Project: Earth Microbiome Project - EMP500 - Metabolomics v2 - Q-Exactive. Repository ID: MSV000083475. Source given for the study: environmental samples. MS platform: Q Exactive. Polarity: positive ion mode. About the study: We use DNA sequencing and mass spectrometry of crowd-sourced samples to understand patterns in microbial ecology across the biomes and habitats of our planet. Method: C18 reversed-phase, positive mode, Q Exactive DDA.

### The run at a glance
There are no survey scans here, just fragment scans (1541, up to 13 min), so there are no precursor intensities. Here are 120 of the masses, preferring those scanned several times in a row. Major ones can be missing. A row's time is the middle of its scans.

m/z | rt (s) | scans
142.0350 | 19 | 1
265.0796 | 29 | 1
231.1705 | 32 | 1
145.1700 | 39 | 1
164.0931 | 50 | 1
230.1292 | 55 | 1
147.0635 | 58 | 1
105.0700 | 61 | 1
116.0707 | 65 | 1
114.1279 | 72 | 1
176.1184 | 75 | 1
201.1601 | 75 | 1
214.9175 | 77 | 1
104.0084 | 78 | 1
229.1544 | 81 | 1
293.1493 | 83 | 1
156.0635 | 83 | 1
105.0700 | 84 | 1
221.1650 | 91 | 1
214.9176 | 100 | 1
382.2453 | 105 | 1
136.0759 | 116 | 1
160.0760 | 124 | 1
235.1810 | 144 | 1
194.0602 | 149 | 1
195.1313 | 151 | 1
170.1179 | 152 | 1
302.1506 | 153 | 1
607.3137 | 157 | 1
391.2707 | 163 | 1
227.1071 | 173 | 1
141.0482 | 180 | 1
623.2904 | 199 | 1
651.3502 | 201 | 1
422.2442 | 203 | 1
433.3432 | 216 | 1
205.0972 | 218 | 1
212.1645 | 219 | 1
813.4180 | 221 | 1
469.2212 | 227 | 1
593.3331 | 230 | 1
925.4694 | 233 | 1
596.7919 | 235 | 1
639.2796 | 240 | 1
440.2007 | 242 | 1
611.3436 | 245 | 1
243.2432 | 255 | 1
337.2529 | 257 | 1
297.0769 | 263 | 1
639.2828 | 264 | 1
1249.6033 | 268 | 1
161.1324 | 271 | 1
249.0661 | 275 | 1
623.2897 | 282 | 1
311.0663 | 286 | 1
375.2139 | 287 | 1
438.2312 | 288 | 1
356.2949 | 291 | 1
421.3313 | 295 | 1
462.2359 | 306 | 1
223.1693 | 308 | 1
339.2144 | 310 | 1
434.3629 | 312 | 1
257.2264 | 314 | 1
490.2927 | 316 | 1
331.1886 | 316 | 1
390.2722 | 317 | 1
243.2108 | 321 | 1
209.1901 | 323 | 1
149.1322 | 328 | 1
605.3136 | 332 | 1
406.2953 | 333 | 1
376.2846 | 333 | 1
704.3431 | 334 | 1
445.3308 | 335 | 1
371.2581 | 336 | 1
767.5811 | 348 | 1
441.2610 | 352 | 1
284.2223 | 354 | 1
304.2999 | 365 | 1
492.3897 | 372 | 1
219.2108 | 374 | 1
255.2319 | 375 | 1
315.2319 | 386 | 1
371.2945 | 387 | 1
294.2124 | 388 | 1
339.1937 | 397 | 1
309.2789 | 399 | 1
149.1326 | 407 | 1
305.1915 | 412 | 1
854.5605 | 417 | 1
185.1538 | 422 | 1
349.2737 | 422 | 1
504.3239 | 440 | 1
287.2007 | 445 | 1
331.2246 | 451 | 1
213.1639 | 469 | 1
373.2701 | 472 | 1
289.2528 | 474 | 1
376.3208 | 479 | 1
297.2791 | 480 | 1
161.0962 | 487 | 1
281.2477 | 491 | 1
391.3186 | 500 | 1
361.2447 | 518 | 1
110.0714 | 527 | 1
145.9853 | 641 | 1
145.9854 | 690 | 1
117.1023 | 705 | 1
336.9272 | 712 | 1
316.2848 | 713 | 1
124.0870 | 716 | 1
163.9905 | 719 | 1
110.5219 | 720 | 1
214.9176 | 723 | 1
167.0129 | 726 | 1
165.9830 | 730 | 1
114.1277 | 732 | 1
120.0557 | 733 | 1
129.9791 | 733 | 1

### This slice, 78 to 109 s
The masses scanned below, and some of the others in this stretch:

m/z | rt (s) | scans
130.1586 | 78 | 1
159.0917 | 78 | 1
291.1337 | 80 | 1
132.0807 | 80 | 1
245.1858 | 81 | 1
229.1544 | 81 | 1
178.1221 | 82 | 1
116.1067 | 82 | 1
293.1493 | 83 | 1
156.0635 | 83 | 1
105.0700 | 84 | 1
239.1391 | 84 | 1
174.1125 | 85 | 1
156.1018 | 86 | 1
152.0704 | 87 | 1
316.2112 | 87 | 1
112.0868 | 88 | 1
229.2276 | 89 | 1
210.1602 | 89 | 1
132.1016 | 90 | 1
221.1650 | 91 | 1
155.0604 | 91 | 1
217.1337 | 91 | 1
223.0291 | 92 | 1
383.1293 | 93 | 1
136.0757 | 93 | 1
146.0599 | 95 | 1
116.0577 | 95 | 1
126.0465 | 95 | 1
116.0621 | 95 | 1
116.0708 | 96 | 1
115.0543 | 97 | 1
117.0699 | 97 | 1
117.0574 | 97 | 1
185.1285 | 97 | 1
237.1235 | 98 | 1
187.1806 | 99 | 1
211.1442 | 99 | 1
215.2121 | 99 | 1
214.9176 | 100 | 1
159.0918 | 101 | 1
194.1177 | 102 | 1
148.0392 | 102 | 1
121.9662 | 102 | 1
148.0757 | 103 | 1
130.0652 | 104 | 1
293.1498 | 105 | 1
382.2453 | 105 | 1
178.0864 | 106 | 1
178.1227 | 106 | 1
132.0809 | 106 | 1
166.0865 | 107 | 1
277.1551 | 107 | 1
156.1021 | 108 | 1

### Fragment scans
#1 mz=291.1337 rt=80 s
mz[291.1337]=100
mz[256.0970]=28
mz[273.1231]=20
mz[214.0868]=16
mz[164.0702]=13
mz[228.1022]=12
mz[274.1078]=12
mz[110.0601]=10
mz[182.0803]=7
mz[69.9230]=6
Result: C15H19N2O4+; most likely C15H18N2O4 as [M+H]+. No structure assigned.
Peak assignments: m/z 291.1337 C15H19N2O4+ precursor; m/z 274.1078 C15H16NO4+ loss of NH3; m/z 273.1231 C15H17N2O3+ loss of H2O; m/z 256.0970 C15H14NO3+ loss of H2O + NH3; m/z 228.1022 C14H14NO2+ loss of CH5NO2; m/z 214.0868 C13H12NO2+ loss of C2H7NO2; m/z 182.0803 C9H12NO3+; m/z 164.0702 C9H10NO2+; m/z 110.0601 C6H8NO+

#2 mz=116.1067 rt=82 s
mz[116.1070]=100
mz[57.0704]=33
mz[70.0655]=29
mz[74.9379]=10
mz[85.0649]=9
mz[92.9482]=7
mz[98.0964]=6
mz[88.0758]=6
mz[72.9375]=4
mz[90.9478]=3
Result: Best ion formula, uncertain: C6H14NO+.
Peak assignments: m/z 116.1070 C6H14NO+ precursor; m/z 98.0964 C6H12N+ loss of H2O; m/z 88.0758 C4H10NO+ loss of C2H4; m/z 85.0649 C5H9O+ loss of CH5N; m/z 70.0655 C4H8N+ loss of C2H6O; m/z 57.0704 C4H9+ loss of C2H5NO

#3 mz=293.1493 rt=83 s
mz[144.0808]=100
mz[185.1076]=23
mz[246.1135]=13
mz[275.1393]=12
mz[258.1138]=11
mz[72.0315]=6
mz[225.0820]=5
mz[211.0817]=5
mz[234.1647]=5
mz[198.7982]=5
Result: C15H21N2O4+; most likely C15H20N2O4 as [M+H]+. No structure assigned.
Ranked candidates for C15H20N2O4 [M+H]+: 0.08 2-[2-(1H-indol-3-yl)ethylamino]oxane-3,4,5-triol, OC1COC(NCCc2c[nH]c3ccccc23)C(O)C1O; 0.08 OCC(O)C(O)C(O)C1NCCc2c1[nH]c1ccccc21 (in silico); 0.84 other
Peak assignments: m/z 275.1393 C15H19N2O3+ loss of H2O; m/z 246.1135 C14H16NO3+ loss of CH5NO; m/z 185.1076 C12H13N2+; m/z 144.0808 C10H10N+

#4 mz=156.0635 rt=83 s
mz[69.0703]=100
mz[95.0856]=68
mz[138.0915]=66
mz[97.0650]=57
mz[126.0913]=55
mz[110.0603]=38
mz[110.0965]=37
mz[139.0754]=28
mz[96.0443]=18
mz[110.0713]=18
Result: By mass alone: 110.0713 C5H8N3+, 96.0443 C5H6NO+. Possible markers: 110.0713 (histidine immonium). Formula: undetermined. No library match.

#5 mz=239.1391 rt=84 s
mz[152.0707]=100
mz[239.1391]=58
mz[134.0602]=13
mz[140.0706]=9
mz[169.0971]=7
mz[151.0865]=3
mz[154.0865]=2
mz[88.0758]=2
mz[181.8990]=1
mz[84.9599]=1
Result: C12H19N2O3+; most likely C12H18N2O3 as [M+H]+. No structure assigned. Class: Pyridines and derivatives.
Ranked candidates for C12H18N2O3 [M+H]+: 0.07 CCCC(=O)NCc1c(CO)cnc(C)c1O (in silico); 0.05 Cc1ncc(CO)c(CNC(=O)C(C)C)c1O; 0.88 other
Peak assignments: m/z 239.1391 C12H19N2O3+ precursor; m/z 169.0971 C8H13N2O2+ loss of C4H6O; m/z 152.0707 C8H10NO2+ loss of C4H9NO; m/z 140.0706 C7H10NO2+ loss of C5H9NO; m/z 134.0602 C8H8NO+

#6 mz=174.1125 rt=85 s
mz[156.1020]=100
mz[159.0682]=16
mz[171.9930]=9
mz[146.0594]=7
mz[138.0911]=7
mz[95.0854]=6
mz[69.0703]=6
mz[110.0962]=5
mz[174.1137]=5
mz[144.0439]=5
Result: C8H16NO3+; most likely C8H15NO3 as [M+H]+. No structure assigned.
Peak assignments: m/z 174.1137 C8H16NO3+ precursor; m/z 156.1020 C8H14NO2+ loss of H2O; m/z 138.0911 C8H12NO+ loss of 2 H2O; m/z 110.0962 C7H12N+ loss of CH2O2 + H2O; m/z 95.0854 C7H11+ loss of CH5NO3; m/z 69.0703 C5H9+

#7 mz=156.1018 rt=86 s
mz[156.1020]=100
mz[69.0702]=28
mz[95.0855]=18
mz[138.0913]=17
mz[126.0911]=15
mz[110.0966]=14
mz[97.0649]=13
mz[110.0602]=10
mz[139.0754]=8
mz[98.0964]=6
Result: Comes out with scan 6, and together they fit one molecule, C8H15NO3, as [M+H]+ there and [M+H-H2O]+ here. That would make the ion C8H14NO2+.
Peak assignments: m/z 156.1020 C8H14NO2+ precursor; m/z 139.0754 C8H11O2+ loss of NH3; m/z 138.0913 C8H12NO+ loss of H2O; m/z 126.0911 C7H12NO+ loss of CH2O; m/z 110.0966 C7H12N+ loss of CH2O2; m/z 110.0602 C6H8NO+ loss of C2H6O; m/z 98.0964 C6H12N+ loss of C2H2O2; m/z 97.0649 C6H9O+ loss of C2H5NO; m/z 95.0855 C7H11+ loss of CH3NO2; m/z 69.0702 C5H9+ loss of C3H5NO2

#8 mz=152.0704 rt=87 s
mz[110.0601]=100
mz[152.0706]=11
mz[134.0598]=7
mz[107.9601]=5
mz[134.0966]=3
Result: Ion formula C8H10NO2+; adduct and structure open. May be an in-source fragment.
Peak assignments: m/z 152.0706 C8H10NO2+ precursor; m/z 134.0598 C8H8NO+ loss of H2O; m/z 110.0601 C6H8NO+ loss of C2H2O

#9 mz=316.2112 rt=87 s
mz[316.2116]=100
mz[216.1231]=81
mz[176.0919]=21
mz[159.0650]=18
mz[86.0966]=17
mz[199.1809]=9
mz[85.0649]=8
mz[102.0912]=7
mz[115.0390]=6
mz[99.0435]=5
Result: Tentatively COC(=O)CCC(=O)OCCN1C(C)(C)CC(O)CC1(C)C (C16H29NO5, [M+H]+).
Ranked candidates for C16H29NO5 [M+H]+: 0.63 COC(=O)CCC(=O)OCCN1C(C)(C)CC(O)CC1(C)C; 0.06 C=C(CC(=O)OC)OOCCN1C(C)(C)CC(O)CC1(C)C; 0.03 COC(=O)CCC(=O)OCCN1C(C)(C)CCC(O)C1(C)C; 0.28 other
Peak assignments: m/z 316.2116 C16H30NO5+ precursor; m/z 216.1231 C10H18NO4+; m/z 176.0919 C7H14NO4+; m/z 159.0650 C7H11O4+; m/z 115.0390 C5H7O3+; m/z 102.0912 C5H12NO+; m/z 99.0435 C5H7O2+; m/z 86.0966 C5H12N+; m/z 85.0649 C5H9O+

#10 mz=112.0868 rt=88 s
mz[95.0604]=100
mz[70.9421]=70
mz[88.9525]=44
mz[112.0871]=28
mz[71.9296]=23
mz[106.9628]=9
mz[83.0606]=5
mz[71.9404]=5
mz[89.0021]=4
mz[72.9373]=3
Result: Ion formula C5H10N3+; adduct and structure open. May be an in-source fragment.

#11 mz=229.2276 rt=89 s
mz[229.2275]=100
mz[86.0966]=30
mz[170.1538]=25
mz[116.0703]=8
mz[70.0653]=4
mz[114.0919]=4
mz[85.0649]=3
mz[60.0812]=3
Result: Ion formula C13H29N2O+; adduct and structure open.
Peak assignments: m/z 229.2275 C13H29N2O+ precursor; m/z 170.1538 C10H20NO+ loss of C3H9N; m/z 114.0919 C6H12NO+; m/z 86.0966 C5H12N+; m/z 85.0649 C5H9O+; m/z 70.0653 C4H8N+; m/z 60.0812 C3H10N+

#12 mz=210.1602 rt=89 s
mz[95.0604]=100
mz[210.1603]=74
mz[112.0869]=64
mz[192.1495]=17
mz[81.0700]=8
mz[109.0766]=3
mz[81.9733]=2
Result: C11H20N3O+; most likely C11H19N3O as [M+H]+. No structure assigned. Class: Fatty Acyls.
Peak assignments: m/z 210.1603 C11H20N3O+ precursor; m/z 192.1495 C11H18N3+ loss of H2O; m/z 112.0869 C5H10N3+ loss of C6H10O; m/z 95.0604 C5H7N2+; m/z 81.0700 C6H9+

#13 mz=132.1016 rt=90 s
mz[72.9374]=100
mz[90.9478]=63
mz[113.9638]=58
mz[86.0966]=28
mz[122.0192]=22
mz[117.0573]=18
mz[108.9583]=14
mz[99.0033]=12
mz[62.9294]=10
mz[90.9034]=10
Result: Ion formula C6H14NO2+; adduct and structure open. Some main peaks are unassigned, so the spectrum may be mixed.

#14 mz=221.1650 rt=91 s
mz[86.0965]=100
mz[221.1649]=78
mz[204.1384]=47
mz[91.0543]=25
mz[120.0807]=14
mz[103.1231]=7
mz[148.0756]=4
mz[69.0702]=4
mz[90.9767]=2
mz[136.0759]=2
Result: C13H21N2O+; most likely C13H20N2O as [M+H]+. No structure assigned. Class: Benzene and substituted derivatives.
Ranked candidates for C13H20N2O [M+H]+: 0.23 N-(5-aminopentyl)-2-phenylacetamide, NCCCCCNC(=O)Cc1ccccc1 (in silico); 0.77 other
Peak assignments: m/z 221.1649 C13H21N2O+ precursor; m/z 204.1384 C13H18NO+ loss of NH3; m/z 148.0756 C9H10NO+ loss of C4H11N; m/z 120.0807 C8H10N+; m/z 103.1231 C5H15N2+; m/z 91.0543 C7H7+; m/z 86.0965 C5H12N+; m/z 69.0702 C5H9+

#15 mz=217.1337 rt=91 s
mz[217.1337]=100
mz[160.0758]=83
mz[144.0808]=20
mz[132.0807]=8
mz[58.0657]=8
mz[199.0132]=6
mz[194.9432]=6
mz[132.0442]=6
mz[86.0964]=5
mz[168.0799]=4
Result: Ion formula C13H17N2O+; adduct and structure open.
Peak assignments: m/z 217.1337 C13H17N2O+ precursor; m/z 168.0799 C12H10N+; m/z 160.0758 C10H10NO+ loss of C3H7N; m/z 144.0808 C10H10N+ loss of C3H7NO; m/z 132.0807 C9H10N+ loss of C4H7NO; m/z 132.0442 C8H6NO+ loss of C5H11N; m/z 86.0964 C5H12N+; m/z 58.0657 C3H8N+

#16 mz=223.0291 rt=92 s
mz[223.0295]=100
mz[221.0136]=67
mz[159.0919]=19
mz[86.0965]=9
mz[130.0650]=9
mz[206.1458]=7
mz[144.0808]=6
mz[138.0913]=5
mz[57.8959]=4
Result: Formula: undetermined. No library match.

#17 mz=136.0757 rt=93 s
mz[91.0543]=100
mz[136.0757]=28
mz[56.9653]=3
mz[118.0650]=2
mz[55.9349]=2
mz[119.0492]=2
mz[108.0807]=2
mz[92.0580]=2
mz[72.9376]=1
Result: Ion formula C8H10NO+; adduct and structure open. Class: Benzene and substituted derivatives.
Peak assignments: m/z 136.0757 C8H10NO+ precursor; m/z 91.0543 C7H7+ loss of CH3NO

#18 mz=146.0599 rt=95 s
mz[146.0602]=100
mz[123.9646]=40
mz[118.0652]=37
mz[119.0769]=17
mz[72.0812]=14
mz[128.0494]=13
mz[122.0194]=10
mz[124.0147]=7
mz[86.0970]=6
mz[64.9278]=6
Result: Best ion formula, uncertain: C9H8NO+.

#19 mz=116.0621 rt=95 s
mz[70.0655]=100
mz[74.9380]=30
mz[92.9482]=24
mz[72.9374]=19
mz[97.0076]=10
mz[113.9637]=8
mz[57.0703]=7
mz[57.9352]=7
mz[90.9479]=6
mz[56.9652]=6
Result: Formula: undetermined. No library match.

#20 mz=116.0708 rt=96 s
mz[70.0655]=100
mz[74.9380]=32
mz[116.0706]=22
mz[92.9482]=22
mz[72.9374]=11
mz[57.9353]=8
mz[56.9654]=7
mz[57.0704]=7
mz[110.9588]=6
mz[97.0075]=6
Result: [M+H]+ of C5H9NO2, probably Proline, O=C(O)C1CCCN1. Class: Carboxylic acids and derivatives.
Ranked candidates for C5H9NO2 [M+H]+: 0.85 Proline, O=C(O)C1CCCN1; 0.15 other
Peak assignments: m/z 116.0706 C5H10NO2+ precursor; m/z 70.0655 C4H8N+ pyrrolinium (proline/pyrrolidine immonium); m/z 57.0704 C4H9+ loss of CHNO2

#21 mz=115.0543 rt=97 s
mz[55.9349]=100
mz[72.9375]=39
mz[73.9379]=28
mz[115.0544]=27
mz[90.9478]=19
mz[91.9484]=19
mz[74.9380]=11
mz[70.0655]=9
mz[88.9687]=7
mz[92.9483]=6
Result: Reads as inorganic or metal-containing ion.

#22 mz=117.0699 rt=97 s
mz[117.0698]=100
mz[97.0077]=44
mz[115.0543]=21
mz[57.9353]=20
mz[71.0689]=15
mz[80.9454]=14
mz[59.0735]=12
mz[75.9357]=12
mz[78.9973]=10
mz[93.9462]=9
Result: Best ion formula, uncertain: C9H9+.

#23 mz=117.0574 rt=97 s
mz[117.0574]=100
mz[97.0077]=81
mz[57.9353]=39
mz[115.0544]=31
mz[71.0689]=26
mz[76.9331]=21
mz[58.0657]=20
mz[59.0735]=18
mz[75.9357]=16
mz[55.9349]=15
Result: Formula: undetermined. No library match.

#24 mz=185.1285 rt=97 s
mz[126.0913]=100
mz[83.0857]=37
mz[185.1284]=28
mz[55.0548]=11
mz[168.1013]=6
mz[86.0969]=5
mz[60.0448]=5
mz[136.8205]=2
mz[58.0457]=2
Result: Ion formula C9H17N2O2+; adduct and structure open.
Peak assignments: m/z 185.1284 C9H17N2O2+ precursor; m/z 168.1013 C9H14NO2+ loss of NH3; m/z 126.0913 C7H12NO+ loss of C2H5NO; m/z 86.0969 C5H12N+ loss of C4H5NO2; m/z 83.0857 C6H11+; m/z 60.0448 C2H6NO+; m/z 55.0548 C4H7+

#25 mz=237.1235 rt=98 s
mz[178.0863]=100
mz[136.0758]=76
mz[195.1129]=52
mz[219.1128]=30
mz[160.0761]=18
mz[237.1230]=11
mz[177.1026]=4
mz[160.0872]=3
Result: C12H17N2O3+; most likely C12H16N2O3 as [M+H]+. No structure assigned.
Peak assignments: m/z 237.1230 C12H17N2O3+ precursor; m/z 219.1128 C12H15N2O2+ loss of H2O; m/z 195.1129 C10H15N2O2+ loss of C2H2O; m/z 178.0863 C10H12NO2+ loss of C2H5NO; m/z 160.0761 C10H10NO+ loss of C2H7NO2; m/z 136.0758 C8H10NO+

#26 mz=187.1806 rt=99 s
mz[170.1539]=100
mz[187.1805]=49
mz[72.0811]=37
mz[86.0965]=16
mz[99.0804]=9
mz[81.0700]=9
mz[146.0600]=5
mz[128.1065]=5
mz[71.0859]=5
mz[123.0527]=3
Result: Neutral formula C10H22N2O ([M+H]+); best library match putrescine-C6:0, SMILES CCCCCC(=O)NCCCCN.
Peak assignments: m/z 187.1805 C10H23N2O+ precursor; m/z 170.1539 C10H20NO+ loss of NH3; m/z 128.1065 C7H14NO+ loss of C3H9N; m/z 99.0804 C6H11O+ loss of C4H12N2; m/z 81.0700 C6H9+; m/z 72.0811 C4H10N+; m/z 71.0859 C5H11+

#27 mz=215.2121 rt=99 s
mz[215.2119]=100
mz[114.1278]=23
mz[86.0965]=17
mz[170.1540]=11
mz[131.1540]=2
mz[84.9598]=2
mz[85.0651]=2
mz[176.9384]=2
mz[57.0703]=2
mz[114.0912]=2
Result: C12H27N2O+; most likely C12H26N2O as [M+H]+. No structure assigned.
Peak assignments: m/z 215.2119 C12H27N2O+ precursor; m/z 170.1540 C10H20NO+ loss of C2H7N; m/z 131.1540 C7H19N2+ loss of C5H8O; m/z 114.1278 C7H16N+; m/z 114.0912 C6H12NO+; m/z 86.0965 C5H12N+; m/z 85.0651 C5H9O+; m/z 57.0703 C4H9+

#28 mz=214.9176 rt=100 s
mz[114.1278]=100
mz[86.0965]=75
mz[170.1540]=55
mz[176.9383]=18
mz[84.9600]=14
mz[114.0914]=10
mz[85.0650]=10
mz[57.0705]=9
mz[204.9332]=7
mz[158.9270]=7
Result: Formula: undetermined. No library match.

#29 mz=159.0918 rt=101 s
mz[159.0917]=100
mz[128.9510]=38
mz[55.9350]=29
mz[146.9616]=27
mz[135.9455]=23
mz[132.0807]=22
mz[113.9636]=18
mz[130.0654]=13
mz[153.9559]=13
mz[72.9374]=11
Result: Reads as inorganic or metal-containing ion.

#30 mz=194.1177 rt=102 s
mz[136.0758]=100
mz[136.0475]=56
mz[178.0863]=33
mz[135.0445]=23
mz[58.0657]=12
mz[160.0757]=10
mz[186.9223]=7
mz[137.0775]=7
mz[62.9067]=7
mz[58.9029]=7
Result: C11H16NO2+; most likely C11H15NO2 as [M+H]+. No structure assigned.
Ranked candidates for C11H15NO2 [M+H]+: 0.11 4-(4-methoxyanilino)butan-2-one, COc1ccc(NCCC(C)=O)cc1; 0.89 other
Peak assignments: m/z 178.0863 C10H12NO2+ loss of CH4; m/z 160.0757 C10H10NO+; m/z 136.0758 C8H10NO+ loss of C3H6O; m/z 135.0445 C8H7O2+ loss of C3H9N; m/z 58.0657 C3H8N+

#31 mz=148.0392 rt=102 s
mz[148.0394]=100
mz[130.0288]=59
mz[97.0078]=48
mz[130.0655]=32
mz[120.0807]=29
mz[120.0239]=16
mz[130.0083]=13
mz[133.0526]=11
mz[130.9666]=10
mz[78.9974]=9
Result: C8H6NO2+; most likely C8H5NO2 as [M+H]+. No structure assigned.

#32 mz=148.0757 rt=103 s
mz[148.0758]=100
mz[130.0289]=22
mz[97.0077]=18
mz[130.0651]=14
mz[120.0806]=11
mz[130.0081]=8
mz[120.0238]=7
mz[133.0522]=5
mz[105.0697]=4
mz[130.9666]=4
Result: C9H10NO+; most likely C9H9NO as [M+H]+. No structure assigned.

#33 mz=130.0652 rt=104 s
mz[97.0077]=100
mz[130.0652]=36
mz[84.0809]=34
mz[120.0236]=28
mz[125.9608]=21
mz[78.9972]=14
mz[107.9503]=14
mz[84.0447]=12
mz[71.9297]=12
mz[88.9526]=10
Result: Best ion formula, uncertain: C9H8N+. Some main peaks are unassigned, so the spectrum may be mixed.

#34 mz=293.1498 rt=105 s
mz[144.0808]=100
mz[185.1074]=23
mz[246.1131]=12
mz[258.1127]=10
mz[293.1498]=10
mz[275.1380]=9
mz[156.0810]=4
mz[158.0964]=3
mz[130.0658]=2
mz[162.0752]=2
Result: C15H21N2O4+; most likely C15H20N2O4 as [M+H]+. No structure assigned.
Ranked candidates for C15H20N2O4 [M+H]+: 0.08 2-[2-(1H-indol-3-yl)ethylamino]oxane-3,4,5-triol, OC1COC(NCCc2c[nH]c3ccccc23)C(O)C1O; 0.08 OCC(O)C(O)C(O)C1NCCc2c1[nH]c1ccccc21 (in silico); 0.84 other
Peak assignments: m/z 293.1498 C15H21N2O4+ precursor; m/z 258.1127 C15H16NO3+ loss of H2O + NH3; m/z 246.1131 C14H16NO3+ loss of CH5NO; m/z 185.1074 C12H13N2+; m/z 144.0808 C10H10N+

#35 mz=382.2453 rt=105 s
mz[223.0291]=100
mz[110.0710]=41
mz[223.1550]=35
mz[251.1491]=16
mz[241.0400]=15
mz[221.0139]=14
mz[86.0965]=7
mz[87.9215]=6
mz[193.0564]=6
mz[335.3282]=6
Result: Ion formula C18H32N5O4+; adduct and structure open. A better scan would help confirm this. Some main peaks are unassigned, so the spectrum may be mixed.

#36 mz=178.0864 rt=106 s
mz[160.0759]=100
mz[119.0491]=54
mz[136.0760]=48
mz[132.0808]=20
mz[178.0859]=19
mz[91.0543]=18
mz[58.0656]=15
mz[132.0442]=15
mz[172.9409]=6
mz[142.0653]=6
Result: Ion formula C10H12NO2+; adduct and structure open. A better scan would help confirm this.
Ranked candidates for C10H11NO2 [M+H]+: 0.10 5-Hydroxytryptophol, OCCc1c[nH]c2ccc(O)cc12; 0.04 2-(1H-indol-3-yl)ethane-1,1-diol, OC(O)Cc1c[nH]c2ccccc12; 0.86 other
Peak assignments: m/z 178.0859 C10H12NO2+ precursor; m/z 160.0759 C10H10NO+ loss of H2O; m/z 142.0653 C10H8N+ loss of 2 H2O; m/z 136.0760 C8H10NO+ loss of C2H2O; m/z 132.0808 C9H10N+ loss of CH2O2; m/z 132.0442 C8H6NO+ loss of C2H6O; m/z 119.0491 C8H7O+ loss of C2H5NO; m/z 91.0543 C7H7+ loss of C3H5NO2; m/z 58.0656 C3H8N+

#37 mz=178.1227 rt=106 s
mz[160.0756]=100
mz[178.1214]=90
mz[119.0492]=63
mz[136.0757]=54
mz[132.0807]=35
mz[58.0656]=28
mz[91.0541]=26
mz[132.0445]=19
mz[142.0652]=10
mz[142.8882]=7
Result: Best ion formula, uncertain: C11H16NO+.
Ranked candidates for C11H16NO [M]+: 0.23 (2-formylphenyl)methyl-trimethylazanium, C[N+](C)(C)Cc1ccccc1C=O; 0.07 trimethyl(phenacyl)azanium, C[N+](C)(C)CC(=O)c1ccccc1; 0.70 other
Peak assignments: m/z 178.1214 C11H16NO+ precursor; m/z 136.0757 C8H10NO+ loss of C3H6; m/z 132.0807 C9H10N+ loss of C2H6O; m/z 119.0492 C8H7O+ loss of C3H9N; m/z 91.0541 C7H7+ loss of C4H9NO; m/z 58.0656 C3H8N+

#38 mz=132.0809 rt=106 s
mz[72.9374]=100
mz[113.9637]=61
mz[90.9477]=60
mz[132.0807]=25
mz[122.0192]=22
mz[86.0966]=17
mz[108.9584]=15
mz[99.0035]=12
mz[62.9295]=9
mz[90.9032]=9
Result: Best ion formula, uncertain: C9H10N+. Some main peaks are unassigned, so the spectrum may be mixed.

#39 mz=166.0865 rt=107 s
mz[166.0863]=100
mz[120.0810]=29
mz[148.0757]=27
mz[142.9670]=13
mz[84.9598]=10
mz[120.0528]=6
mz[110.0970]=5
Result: C9H12NO2+; most likely C9H11NO2 as [M+H]+. No structure assigned.
Peak assignments: m/z 166.0863 C9H12NO2+ precursor; m/z 148.0757 C9H10NO+ loss of H2O; m/z 120.0810 C8H10N+ loss of CH2O2; m/z 110.0970 C7H12N+ loss of C2O2

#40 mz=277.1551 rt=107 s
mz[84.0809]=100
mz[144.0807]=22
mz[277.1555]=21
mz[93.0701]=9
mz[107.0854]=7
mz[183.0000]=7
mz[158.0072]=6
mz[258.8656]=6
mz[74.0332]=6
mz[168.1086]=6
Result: Best ion formula, uncertain: C15H21N2O3+. This ion alone may not settle the call.
Peak assignments: m/z 277.1555 C15H21N2O3+ precursor; m/z 144.0807 C10H10N+; m/z 107.0854 C8H11+; m/z 93.0701 C7H9+; m/z 84.0809 C5H10N+

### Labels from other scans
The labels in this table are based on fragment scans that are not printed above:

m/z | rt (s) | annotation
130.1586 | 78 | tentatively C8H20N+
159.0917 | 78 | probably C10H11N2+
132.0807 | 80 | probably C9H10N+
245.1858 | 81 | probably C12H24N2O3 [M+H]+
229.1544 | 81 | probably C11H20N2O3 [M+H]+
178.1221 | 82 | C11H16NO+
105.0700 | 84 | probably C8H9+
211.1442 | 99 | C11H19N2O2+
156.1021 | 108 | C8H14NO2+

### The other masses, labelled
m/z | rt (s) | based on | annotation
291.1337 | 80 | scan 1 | probably C15H18N2O4 [M+H]+
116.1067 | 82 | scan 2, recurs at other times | tentatively C6H14NO+ (perhaps background, or a peak's tail)
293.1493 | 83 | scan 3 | probably C15H20N2O4 [M+H]+
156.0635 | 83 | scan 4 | unassigned
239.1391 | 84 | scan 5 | probably C12H18N2O3 [M+H]+
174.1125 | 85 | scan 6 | probably C8H15NO3 [M+H]+
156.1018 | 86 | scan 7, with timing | probably [M+H-H2O]+ of the molecule that gives 174.1125 (C8H15NO3)
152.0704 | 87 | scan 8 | C8H10NO2+
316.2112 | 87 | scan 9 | tentatively COC(=O)CCC(=O)OCCN1C(C)(C)CC(O)CC1(C)C, C16H29NO5 [M+H]+, usually a lab contaminant
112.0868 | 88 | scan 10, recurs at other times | probably C5H10N3+ (perhaps background, or a peak's tail)
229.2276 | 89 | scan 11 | C13H29N2O+
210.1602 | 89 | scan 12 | probably C11H19N3O [M+H]+
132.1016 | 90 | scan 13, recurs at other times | probably C6H14NO2+ (the spectrum may be mixed) (perhaps background, or a peak's tail)
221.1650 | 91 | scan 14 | probably C13H20N2O [M+H]+
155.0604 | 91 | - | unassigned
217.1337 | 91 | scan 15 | C13H17N2O+
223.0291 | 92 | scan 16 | unassigned
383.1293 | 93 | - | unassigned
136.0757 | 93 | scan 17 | C8H10NO+
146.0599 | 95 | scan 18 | tentatively C9H8NO+
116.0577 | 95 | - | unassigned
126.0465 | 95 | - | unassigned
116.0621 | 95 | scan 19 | unassigned
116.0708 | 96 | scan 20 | likely Proline, C5H9NO2 [M+H]+
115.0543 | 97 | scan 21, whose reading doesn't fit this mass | unassigned
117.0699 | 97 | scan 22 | tentatively C9H9+
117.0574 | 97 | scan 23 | unassigned
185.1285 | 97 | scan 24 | C9H17N2O2+
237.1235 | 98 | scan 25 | probably C12H16N2O3 [M+H]+
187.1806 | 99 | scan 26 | putatively putrescine-C6:0, C10H22N2O [M+H]+
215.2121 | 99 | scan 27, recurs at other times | probably C12H26N2O [M+H]+ (perhaps background, or a peak's tail)
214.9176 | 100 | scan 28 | unassigned
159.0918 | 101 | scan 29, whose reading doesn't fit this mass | unassigned
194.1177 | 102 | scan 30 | probably C11H15NO2 [M+H]+
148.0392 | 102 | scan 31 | probably C8H5NO2 [M+H]+
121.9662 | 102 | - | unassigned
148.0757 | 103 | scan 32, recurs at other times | probably C9H9NO [M+H]+ (perhaps background, or a peak's tail)
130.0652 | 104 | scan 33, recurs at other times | tentatively C9H8N+ (the spectrum may be mixed) (perhaps background, or a peak's tail)
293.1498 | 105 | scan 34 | probably C15H20N2O4 [M+H]+
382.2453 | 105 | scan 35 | probably C18H32N5O4+ (the spectrum may be mixed)
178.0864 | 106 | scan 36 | probably C10H12NO2+
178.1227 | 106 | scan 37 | tentatively C11H16NO+
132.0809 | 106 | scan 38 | tentatively C9H10N+ (the spectrum may be mixed)
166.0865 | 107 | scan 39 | probably C9H11NO2 [M+H]+
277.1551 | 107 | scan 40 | tentatively C15H21N2O3+

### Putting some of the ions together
- At 85 s, 2 masses probably come from one molecule, C8H15NO3: 174.1125 [M+H]+ and 156.1018 [M+H-H2O]+.